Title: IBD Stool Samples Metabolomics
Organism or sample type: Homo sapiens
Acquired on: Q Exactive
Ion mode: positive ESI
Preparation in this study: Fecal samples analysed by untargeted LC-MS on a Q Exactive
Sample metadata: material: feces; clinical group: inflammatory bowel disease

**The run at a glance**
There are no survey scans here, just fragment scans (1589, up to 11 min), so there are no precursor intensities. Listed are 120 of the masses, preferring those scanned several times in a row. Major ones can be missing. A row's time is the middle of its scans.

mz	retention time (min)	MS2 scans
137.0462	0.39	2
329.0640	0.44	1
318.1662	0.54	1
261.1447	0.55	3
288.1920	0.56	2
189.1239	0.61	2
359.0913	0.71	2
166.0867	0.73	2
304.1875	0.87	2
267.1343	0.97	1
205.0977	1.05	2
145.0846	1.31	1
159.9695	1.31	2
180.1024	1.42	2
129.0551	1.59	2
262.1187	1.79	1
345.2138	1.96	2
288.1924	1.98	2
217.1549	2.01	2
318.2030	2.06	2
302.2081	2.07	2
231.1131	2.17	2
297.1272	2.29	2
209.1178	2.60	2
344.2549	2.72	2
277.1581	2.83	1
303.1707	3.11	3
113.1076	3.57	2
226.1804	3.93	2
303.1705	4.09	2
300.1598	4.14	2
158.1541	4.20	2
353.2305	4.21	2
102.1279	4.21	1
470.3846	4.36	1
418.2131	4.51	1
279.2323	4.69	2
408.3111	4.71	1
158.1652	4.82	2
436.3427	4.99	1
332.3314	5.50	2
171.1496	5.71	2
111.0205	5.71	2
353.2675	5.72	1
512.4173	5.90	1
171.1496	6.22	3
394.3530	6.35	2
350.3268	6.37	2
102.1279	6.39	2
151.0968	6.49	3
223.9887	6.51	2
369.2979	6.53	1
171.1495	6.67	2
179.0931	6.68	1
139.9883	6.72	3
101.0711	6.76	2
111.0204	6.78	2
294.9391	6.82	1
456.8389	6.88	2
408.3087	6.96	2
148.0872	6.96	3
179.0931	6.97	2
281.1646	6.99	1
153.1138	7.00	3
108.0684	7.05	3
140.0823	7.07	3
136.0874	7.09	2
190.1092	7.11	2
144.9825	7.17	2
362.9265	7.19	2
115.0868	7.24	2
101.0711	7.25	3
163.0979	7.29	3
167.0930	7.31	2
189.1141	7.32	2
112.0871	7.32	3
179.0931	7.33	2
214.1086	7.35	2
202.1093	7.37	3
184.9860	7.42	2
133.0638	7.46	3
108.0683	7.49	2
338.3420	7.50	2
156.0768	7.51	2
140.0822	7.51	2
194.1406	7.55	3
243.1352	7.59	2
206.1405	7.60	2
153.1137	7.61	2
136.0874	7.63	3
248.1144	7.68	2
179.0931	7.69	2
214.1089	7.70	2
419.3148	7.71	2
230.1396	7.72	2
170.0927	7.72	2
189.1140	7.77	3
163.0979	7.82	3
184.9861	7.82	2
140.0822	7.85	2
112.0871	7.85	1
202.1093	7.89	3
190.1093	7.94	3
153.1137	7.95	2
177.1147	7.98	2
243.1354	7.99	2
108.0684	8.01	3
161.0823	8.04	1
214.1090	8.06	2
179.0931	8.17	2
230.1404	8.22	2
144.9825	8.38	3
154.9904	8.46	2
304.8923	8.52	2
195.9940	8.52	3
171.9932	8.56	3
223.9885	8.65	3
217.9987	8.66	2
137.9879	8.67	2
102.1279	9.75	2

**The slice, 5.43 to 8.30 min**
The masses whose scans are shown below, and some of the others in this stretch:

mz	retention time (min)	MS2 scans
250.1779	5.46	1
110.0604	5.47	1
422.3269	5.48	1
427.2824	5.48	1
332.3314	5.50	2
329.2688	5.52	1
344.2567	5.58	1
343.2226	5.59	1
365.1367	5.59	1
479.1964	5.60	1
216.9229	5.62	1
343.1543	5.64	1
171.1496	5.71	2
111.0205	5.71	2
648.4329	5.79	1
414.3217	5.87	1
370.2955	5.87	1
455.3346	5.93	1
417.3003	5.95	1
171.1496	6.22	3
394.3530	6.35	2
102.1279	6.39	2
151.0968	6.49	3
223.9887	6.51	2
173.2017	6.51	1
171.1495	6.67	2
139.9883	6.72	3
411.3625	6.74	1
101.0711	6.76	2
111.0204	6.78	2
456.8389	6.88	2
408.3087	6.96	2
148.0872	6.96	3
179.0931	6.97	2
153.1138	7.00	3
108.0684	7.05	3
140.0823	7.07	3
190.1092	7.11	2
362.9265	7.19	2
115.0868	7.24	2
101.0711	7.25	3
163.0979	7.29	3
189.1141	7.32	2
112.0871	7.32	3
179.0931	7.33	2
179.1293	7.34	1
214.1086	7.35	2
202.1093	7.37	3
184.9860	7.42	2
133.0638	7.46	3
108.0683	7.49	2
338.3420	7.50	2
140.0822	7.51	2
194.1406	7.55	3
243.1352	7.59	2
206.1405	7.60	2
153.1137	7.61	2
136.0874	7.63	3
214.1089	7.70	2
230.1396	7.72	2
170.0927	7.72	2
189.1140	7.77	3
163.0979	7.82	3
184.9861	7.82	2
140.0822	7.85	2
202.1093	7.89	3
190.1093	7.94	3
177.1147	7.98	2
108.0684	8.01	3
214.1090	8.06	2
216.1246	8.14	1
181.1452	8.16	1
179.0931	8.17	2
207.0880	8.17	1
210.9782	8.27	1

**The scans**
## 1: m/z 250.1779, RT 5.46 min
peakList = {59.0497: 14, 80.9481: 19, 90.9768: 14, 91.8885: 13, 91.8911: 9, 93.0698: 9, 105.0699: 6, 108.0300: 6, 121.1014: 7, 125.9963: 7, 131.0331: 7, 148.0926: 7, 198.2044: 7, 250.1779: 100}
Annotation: The ion is C13H25NNaO2+. Another ion of the same compound would help confirm this.

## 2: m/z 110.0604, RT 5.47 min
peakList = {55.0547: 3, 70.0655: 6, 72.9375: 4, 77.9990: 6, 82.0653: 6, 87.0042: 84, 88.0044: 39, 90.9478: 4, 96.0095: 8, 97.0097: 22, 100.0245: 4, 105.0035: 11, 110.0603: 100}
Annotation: Best ion formula, uncertain: C6H8NO+. Another ion of the same compound would help confirm this. Much of the strong signal is not assigned to this ion.

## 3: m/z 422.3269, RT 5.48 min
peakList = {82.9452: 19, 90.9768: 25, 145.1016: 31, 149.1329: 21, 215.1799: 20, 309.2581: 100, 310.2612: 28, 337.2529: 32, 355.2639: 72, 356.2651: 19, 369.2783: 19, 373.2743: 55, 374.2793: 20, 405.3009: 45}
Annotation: [M+NH4]+ of C25H40O4; probably methyl (3alpha)-3-hydroxy-12-oxocholan-24-oate, COC(=O)CCC(C)C1CCC2C3CCC4CC(O)CCC4(C)C3CC(=O)C12C or a near isomer.
Annotated peaks:
405.3009 C25H41O4+ loss of NH3
373.2743 C24H37O3+
355.2639 C24H35O2+
337.2529 C24H33O+
309.2581 C23H33+
215.1799 C16H23+
149.1329 C11H17+
145.1016 C11H13+
Chance of each structure for C25H40O4 [M+NH4]+:
34% methyl (3alpha)-3-hydroxy-12-oxocholan-24-oate, COC(=O)CCC(C)C1CCC2C3CCC4CC(O)CCC4(C)C3CC(=O)C12C
9% COC1CCC2(C)C(CCC3C2CC(=O)C2(C)C(C(C)CCC(=O)O)CCC32)C1
3% COC(=O)CCC(C)C1CCC2C3CCC4CCCCC4(C)C3C(O)C(=O)C12C
54% none of these

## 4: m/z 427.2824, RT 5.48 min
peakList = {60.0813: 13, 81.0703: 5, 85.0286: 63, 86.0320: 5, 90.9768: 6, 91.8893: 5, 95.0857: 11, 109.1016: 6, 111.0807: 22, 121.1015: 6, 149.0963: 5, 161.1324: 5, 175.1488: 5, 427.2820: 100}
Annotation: Comes out with scan 3, and the two masses fit one molecule, C25H40O4, as [M+NH4]+ there and [M+Na]+ here. [M+Na]+ of C25H40O4; probably methyl (3alpha)-3-hydroxy-12-oxocholan-24-oate, COC(=O)CCC(C)C1CCC2C3CCC4CC(O)CCC4(C)C3CC(=O)C12C or a near isomer. Another ion of the same compound would help confirm this.
Annotated peaks:
427.2820 C25H40NaO4+ (precursor)
175.1488 C13H19+
161.1324 C12H17+
149.0963 C10H13O+
121.1015 C9H13+
111.0807 C7H11O+
109.1016 C8H13+
95.0857 C7H11+
85.0286 C4H5O2+
81.0703 C6H9+

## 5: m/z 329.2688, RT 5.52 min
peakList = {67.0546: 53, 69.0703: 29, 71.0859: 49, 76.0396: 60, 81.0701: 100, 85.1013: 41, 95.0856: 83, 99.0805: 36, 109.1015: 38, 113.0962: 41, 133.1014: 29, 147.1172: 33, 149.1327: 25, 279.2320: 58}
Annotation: A weak lead: FA 18:1;O2 methyl ester, C19H36O4, [M+H]+.
Annotated peaks:
279.2320 C18H31O2+
149.1327 C11H17+
147.1172 C11H15+
133.1014 C10H13+
113.0962 C7H13O+
109.1015 C8H13+
99.0805 C6H11O+
95.0856 C7H11+
85.1013 C6H13+
81.0701 C6H9+
71.0859 C5H11+
69.0703 C5H9+
67.0546 C5H7+

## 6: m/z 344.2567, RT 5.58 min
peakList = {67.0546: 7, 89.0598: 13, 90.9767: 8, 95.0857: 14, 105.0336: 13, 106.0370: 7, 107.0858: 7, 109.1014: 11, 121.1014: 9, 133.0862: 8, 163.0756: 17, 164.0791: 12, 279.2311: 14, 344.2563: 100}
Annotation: A weak lead: NAE 18:3, C20H35NO2, [M+Na]+. Another ion of the same compound would help confirm this.
Annotated peaks:
344.2563 C20H35NNaO2+ (precursor)
163.0756 C10H11O2+
121.1014 C9H13+
109.1014 C8H13+
107.0858 C8H11+
105.0336 C7H5O+
95.0857 C7H11+
67.0546 C5H7+

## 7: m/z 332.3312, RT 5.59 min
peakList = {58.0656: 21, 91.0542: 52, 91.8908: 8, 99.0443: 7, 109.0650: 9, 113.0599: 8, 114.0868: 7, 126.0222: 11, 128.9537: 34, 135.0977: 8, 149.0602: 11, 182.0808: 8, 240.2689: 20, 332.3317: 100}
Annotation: C23H42N+; most likely C23H42N as [M]+. No structure assigned.

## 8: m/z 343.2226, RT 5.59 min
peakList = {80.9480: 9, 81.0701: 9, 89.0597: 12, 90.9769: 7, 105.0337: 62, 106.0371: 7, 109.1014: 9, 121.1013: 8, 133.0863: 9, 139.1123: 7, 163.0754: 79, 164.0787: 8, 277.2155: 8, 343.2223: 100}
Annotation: Low-mass fragments fit 139.1123 C9H15O+, 133.0863 C6H13O3+, 121.1013 C9H13+, 109.1014 C8H13+, 89.0597 C4H9O2+, 81.0701 C6H9+. Formula candidates: C17H31N2O5+, score 0.19.

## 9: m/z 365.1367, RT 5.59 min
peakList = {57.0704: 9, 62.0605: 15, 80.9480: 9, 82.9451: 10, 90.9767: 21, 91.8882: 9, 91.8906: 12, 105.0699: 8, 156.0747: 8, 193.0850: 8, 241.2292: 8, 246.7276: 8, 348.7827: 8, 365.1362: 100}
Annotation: The ion is C20H22NaO5+. Another ion of the same compound would help confirm this.

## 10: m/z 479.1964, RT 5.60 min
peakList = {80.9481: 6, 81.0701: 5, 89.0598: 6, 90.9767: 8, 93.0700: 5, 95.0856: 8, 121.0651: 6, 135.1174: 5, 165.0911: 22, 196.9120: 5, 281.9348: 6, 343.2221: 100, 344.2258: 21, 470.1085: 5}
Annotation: Low-mass fragments fit 121.0651 C8H9O+, 95.0856 C7H11+, 93.0700 C7H9+, 89.0598 C4H9O2+.

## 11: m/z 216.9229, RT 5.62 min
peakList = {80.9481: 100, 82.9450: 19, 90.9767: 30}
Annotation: Likely salt cluster ion: C2O2ClF3Na3+.

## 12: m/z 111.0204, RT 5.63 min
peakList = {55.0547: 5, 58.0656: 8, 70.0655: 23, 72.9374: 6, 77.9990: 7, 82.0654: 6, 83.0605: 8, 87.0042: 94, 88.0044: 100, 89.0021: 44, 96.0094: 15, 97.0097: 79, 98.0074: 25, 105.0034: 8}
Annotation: Unknown.

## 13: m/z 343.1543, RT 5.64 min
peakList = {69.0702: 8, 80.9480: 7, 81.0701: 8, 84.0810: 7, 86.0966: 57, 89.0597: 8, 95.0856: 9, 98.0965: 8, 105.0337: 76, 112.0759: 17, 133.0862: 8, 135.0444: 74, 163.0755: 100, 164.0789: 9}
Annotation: Low-mass fragments fit 133.0862 C6H13O3+, 112.0759 C6H10NO+, 98.0965 C6H12N+, 95.0856 C7H11+, 89.0597 C4H9O2+, 86.0966 C5H12N+, 84.0810 C5H10N+, 81.0701 C6H9+, 69.0702 C5H9+.

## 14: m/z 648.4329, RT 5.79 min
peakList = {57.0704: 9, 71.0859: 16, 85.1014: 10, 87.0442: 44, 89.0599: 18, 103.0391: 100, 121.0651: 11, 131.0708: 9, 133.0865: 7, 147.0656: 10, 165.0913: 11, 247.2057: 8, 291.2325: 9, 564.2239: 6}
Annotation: C33H62NO11+; most likely C33H58O11 as [M+NH4]+. No structure assigned.
Annotated peaks:
291.2325 C19H31O2+
247.2057 C17H27O+
165.0913 C10H13O2+
147.0656 C6H11O4+
133.0865 C6H13O3+
131.0708 C6H11O3+
121.0651 C8H9O+
103.0391 C4H7O3+
89.0599 C4H9O2+
87.0442 C4H7O2+
85.1014 C6H13+
71.0859 C5H11+
57.0704 C4H9+
Chance of each structure for C33H58O11 [M+NH4]+:
11% CCCCCCCCCc1ccc(OCCOCCOCCOCCOCCOCCOCCOCCOCC(=O)O)cc1 (in silico)
5% CCC(C)CCC(CC)c1ccc(OCCOCCOCCOCCOCCOCCOCCOCCOCC(=O)O)cc1
84% none of these

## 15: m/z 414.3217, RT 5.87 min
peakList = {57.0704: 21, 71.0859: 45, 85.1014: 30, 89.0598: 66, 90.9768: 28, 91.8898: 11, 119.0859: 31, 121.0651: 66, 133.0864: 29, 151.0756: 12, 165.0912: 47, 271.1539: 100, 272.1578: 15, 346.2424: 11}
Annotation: The ion is C23H44NO5+.
Annotated peaks:
271.1539 C14H23O5+
165.0912 C10H13O2+
151.0756 C9H11O2+
121.0651 C8H9O+
119.0859 C9H11+
85.1014 C6H13+
71.0859 C5H11+
57.0704 C4H9+

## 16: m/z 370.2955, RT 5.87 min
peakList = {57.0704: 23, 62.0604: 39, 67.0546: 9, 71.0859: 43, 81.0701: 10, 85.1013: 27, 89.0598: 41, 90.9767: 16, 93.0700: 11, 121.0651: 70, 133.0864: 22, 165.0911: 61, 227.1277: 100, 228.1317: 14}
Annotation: The ion is C21H40NO4+.
Annotated peaks:
227.1277 C12H19O4+
165.0911 C10H13O2+
121.0651 C8H9O+
93.0700 C7H9+
85.1013 C6H13+
81.0701 C6H9+
71.0859 C5H11+
67.0546 C5H7+
57.0704 C4H9+

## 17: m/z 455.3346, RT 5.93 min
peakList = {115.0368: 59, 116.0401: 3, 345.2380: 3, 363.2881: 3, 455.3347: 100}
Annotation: C24H48NaO6+; most likely C24H48O6 as [M+Na]+. No structure assigned.
Annotated peaks:
455.3347 C24H48NaO6+ (precursor)
363.2881 C21H40NaO3+ loss of C3H8O3
115.0368 C3H8NaO3+

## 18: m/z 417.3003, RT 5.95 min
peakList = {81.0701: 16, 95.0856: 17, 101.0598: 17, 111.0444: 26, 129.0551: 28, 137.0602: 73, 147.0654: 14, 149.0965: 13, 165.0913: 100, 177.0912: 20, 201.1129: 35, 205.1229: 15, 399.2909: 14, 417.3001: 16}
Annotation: Best ion formula, uncertain: C26H41O4+.
Annotated peaks:
417.3001 C26H41O4+ (precursor)
399.2909 C26H39O3+ loss of H2O
205.1229 C13H17O2+
201.1129 C10H17O4+
177.0912 C11H13O2+
165.0913 C10H13O2+
149.0965 C10H13O+
147.0654 C6H11O4+
137.0602 C8H9O2+
129.0551 C6H9O3+
111.0444 C6H7O2+
101.0598 C5H9O2+
95.0856 C7H11+
81.0701 C6H9+

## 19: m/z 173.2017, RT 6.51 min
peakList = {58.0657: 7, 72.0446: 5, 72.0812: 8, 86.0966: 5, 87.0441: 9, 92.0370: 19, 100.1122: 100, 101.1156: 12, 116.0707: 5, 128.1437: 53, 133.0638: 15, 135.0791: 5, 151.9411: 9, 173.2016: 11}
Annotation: C10H25N2+; most likely C10H24N2 as [M+H]+. No structure assigned. Likely class: Organonitrogen compounds.
Annotated peaks:
173.2016 C10H25N2+ (precursor)
128.1437 C8H18N+ loss of C2H7N
100.1122 C6H14N+ loss of C4H11N
86.0966 C5H12N+ loss of C5H13N
72.0812 C4H10N+
58.0657 C3H8N+

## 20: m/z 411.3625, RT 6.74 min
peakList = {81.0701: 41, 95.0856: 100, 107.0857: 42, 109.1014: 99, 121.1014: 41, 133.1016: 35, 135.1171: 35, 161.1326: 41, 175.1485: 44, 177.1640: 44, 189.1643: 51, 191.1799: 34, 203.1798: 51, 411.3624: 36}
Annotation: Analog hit: Beta-Boswellic acid | CC1CCC2(C)CCC3(C)C(=CCC4C5(C)CCC(O)C(C)(C(=O)O)C5CCC43C)C2C1C | [M+H-H2O]+ | delta -27.9949 | -CO. That gives C29H47O+. The link is tentative.
Annotated peaks:
411.3624 C29H47O+ (precursor)
203.1798 C15H23+
191.1799 C14H23+
189.1643 C14H21+
177.1640 C13H21+
175.1485 C13H19+
161.1326 C12H17+
135.1171 C10H15+
133.1016 C10H13+
121.1014 C9H13+
109.1014 C8H13+
107.0857 C8H11+
95.0856 C7H11+
81.0701 C6H9+

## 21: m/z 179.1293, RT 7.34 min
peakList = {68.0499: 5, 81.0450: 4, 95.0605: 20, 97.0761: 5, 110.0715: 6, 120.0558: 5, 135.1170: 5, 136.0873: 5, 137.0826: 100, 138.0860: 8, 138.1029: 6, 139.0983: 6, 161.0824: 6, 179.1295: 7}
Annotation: The ion is C9H15N4+.
Annotated peaks:
179.1295 C9H15N4+ (precursor)
139.0983 C6H11N4+ loss of C3H4
138.1029 C7H12N3+ loss of C2H3N
137.0826 C6H9N4+ loss of C3H6
136.0873 C7H10N3+ loss of C2H5N
120.0558 C6H6N3+ loss of C3H9N
110.0715 C5H8N3+ loss of C4H7N
97.0761 C5H9N2+ loss of C4H6N2
95.0605 C5H7N2+ loss of C4H8N2
81.0450 C4H5N2+ loss of C5H10N2
68.0499 C4H6N+

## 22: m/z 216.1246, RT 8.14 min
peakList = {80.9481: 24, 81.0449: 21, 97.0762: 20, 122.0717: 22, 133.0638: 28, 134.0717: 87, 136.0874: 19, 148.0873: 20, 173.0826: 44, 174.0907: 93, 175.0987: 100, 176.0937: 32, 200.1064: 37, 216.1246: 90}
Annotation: Best ion formula, uncertain: C11H14N5+. Another ion of the same compound would help confirm this.
Annotated peaks:
216.1246 C11H14N5+ (precursor)
200.1064 C11H12N4+•
176.0937 C8H10N5+ loss of C3H4
175.0987 C9H11N4+ loss of C2H3N
174.0907 C9H10N4+•
173.0826 C9H9N4+ loss of C2H5N
148.0873 C8H10N3+ loss of C3H4N2
136.0874 C7H10N3+ loss of C4H4N2
134.0717 C7H8N3+ loss of C4H6N2
133.0638 C7H7N3+•
122.0717 C6H8N3+ loss of C5H6N2
97.0762 C5H9N2+
81.0449 C4H5N2+

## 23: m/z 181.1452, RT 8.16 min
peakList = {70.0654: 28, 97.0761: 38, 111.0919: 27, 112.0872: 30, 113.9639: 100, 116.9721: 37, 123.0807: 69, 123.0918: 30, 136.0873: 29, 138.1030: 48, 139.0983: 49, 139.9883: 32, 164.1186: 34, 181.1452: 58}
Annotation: The ion is C9H17N4+. Another ion of the same compound would help confirm this.
Annotated peaks:
181.1452 C9H17N4+ (precursor)
164.1186 C9H14N3+ loss of NH3
139.0983 C6H11N4+ loss of C3H6
138.1030 C7H12N3+ loss of C2H5N
136.0873 C7H10N3+ loss of C2H7N
123.0918 C7H11N2+ loss of C2H6N2
112.0872 C5H10N3+ loss of C4H7N
111.0919 C6H11N2+ loss of C3H6N2
97.0761 C5H9N2+ loss of C4H8N2
70.0654 C4H8N+

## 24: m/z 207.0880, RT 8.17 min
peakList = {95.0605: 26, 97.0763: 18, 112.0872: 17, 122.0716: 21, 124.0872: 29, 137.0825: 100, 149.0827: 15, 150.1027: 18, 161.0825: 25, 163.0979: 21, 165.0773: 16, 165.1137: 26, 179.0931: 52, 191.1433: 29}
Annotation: Best ion formula, uncertain: C9H11N4O2+.
Annotated peaks:
179.0931 C8H11N4O+ loss of CO
165.0773 C7H9N4O+ loss of C2H2O
163.0979 C8H11N4+ loss of CO2
161.0825 C8H9N4+ loss of CH2O2
149.0827 C7H9N4+ loss of C2H2O2
137.0825 C6H9N4+ loss of C3H2O2
124.0872 C6H10N3+ loss of C3HNO2
122.0716 C6H8N3+ loss of C3H3NO2
97.0763 C5H9N2+
95.0605 C5H7N2+

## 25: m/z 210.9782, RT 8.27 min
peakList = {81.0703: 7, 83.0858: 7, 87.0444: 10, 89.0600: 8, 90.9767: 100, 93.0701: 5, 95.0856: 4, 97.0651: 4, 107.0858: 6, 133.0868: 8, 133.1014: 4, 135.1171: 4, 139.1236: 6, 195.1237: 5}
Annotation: Unassigned.

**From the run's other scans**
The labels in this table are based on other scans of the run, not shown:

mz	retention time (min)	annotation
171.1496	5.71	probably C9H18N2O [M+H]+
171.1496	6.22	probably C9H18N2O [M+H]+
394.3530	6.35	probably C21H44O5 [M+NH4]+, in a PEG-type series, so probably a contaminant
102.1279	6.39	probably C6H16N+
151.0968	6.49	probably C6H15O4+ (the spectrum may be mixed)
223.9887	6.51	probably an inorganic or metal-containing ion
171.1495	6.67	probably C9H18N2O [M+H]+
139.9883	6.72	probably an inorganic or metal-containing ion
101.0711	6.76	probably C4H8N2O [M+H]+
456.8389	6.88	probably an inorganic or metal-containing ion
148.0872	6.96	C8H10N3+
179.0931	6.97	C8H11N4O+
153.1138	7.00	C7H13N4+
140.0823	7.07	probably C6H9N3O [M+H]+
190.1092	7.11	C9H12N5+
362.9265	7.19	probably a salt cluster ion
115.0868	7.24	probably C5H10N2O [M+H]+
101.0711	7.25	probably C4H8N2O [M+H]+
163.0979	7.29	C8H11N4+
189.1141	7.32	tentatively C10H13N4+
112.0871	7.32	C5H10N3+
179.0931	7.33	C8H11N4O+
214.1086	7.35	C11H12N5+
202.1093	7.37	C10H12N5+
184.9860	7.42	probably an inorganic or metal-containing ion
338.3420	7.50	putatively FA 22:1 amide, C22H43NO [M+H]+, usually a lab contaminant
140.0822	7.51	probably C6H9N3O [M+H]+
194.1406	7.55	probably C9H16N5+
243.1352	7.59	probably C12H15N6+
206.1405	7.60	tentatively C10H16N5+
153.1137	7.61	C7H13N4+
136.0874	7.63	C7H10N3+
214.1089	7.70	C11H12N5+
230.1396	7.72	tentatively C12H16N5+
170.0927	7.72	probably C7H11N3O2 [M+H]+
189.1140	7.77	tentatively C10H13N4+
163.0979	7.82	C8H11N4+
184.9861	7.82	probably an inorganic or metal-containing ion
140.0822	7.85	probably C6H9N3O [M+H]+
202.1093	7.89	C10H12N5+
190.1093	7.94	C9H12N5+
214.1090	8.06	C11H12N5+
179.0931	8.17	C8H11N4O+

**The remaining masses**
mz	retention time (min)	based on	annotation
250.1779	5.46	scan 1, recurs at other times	probably C13H25NNaO2+ (perhaps background, or a peak's tail)
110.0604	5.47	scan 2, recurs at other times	tentatively C6H8NO+ (the spectrum may be mixed) (perhaps background, or a peak's tail)
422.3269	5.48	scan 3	likely methyl (3alpha)-3-hydroxy-12-oxocholan-24-oate or an isomer, C25H40O4 [M+NH4]+
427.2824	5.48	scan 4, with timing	probably [M+Na]+ of the molecule that gives 422.3269 (C25H40O4)
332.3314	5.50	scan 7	probably C23H42N [M]+
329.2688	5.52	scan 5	tentatively FA 18:1;O2 methyl ester, C19H36O4 [M+H]+
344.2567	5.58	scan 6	tentatively NAE 18:3, C20H35NO2 [M+Na]+
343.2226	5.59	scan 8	unknown
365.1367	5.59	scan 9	probably C20H22NaO5+
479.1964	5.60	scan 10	unknown
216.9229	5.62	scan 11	probably a salt cluster ion
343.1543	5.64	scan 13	unknown
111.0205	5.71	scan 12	unknown
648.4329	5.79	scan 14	probably C33H58O11 [M+NH4]+
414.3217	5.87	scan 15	C23H44NO5+
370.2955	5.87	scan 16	C21H40NO4+
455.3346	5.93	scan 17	probably C24H48O6 [M+Na]+
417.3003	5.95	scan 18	tentatively C26H41O4+
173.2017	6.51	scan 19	probably C10H24N2 [M+H]+
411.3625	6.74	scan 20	C29H47O+
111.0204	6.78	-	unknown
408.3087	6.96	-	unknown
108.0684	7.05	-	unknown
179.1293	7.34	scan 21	C9H15N4+
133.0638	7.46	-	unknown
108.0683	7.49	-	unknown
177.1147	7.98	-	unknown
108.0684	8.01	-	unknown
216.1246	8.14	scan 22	tentatively C11H14N5+
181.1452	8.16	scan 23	probably C9H17N4+
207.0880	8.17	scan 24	tentatively C9H11N4O2+
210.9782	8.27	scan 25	unknown

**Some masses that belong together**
- At 5.48 min, 2 masses probably come from one molecule, likely methyl (3alpha)-3-hydroxy-12-oxocholan-24-oate or an isomer (C25H40O4): 422.3269 [M+NH4]+ and 427.2824 [M+Na]+.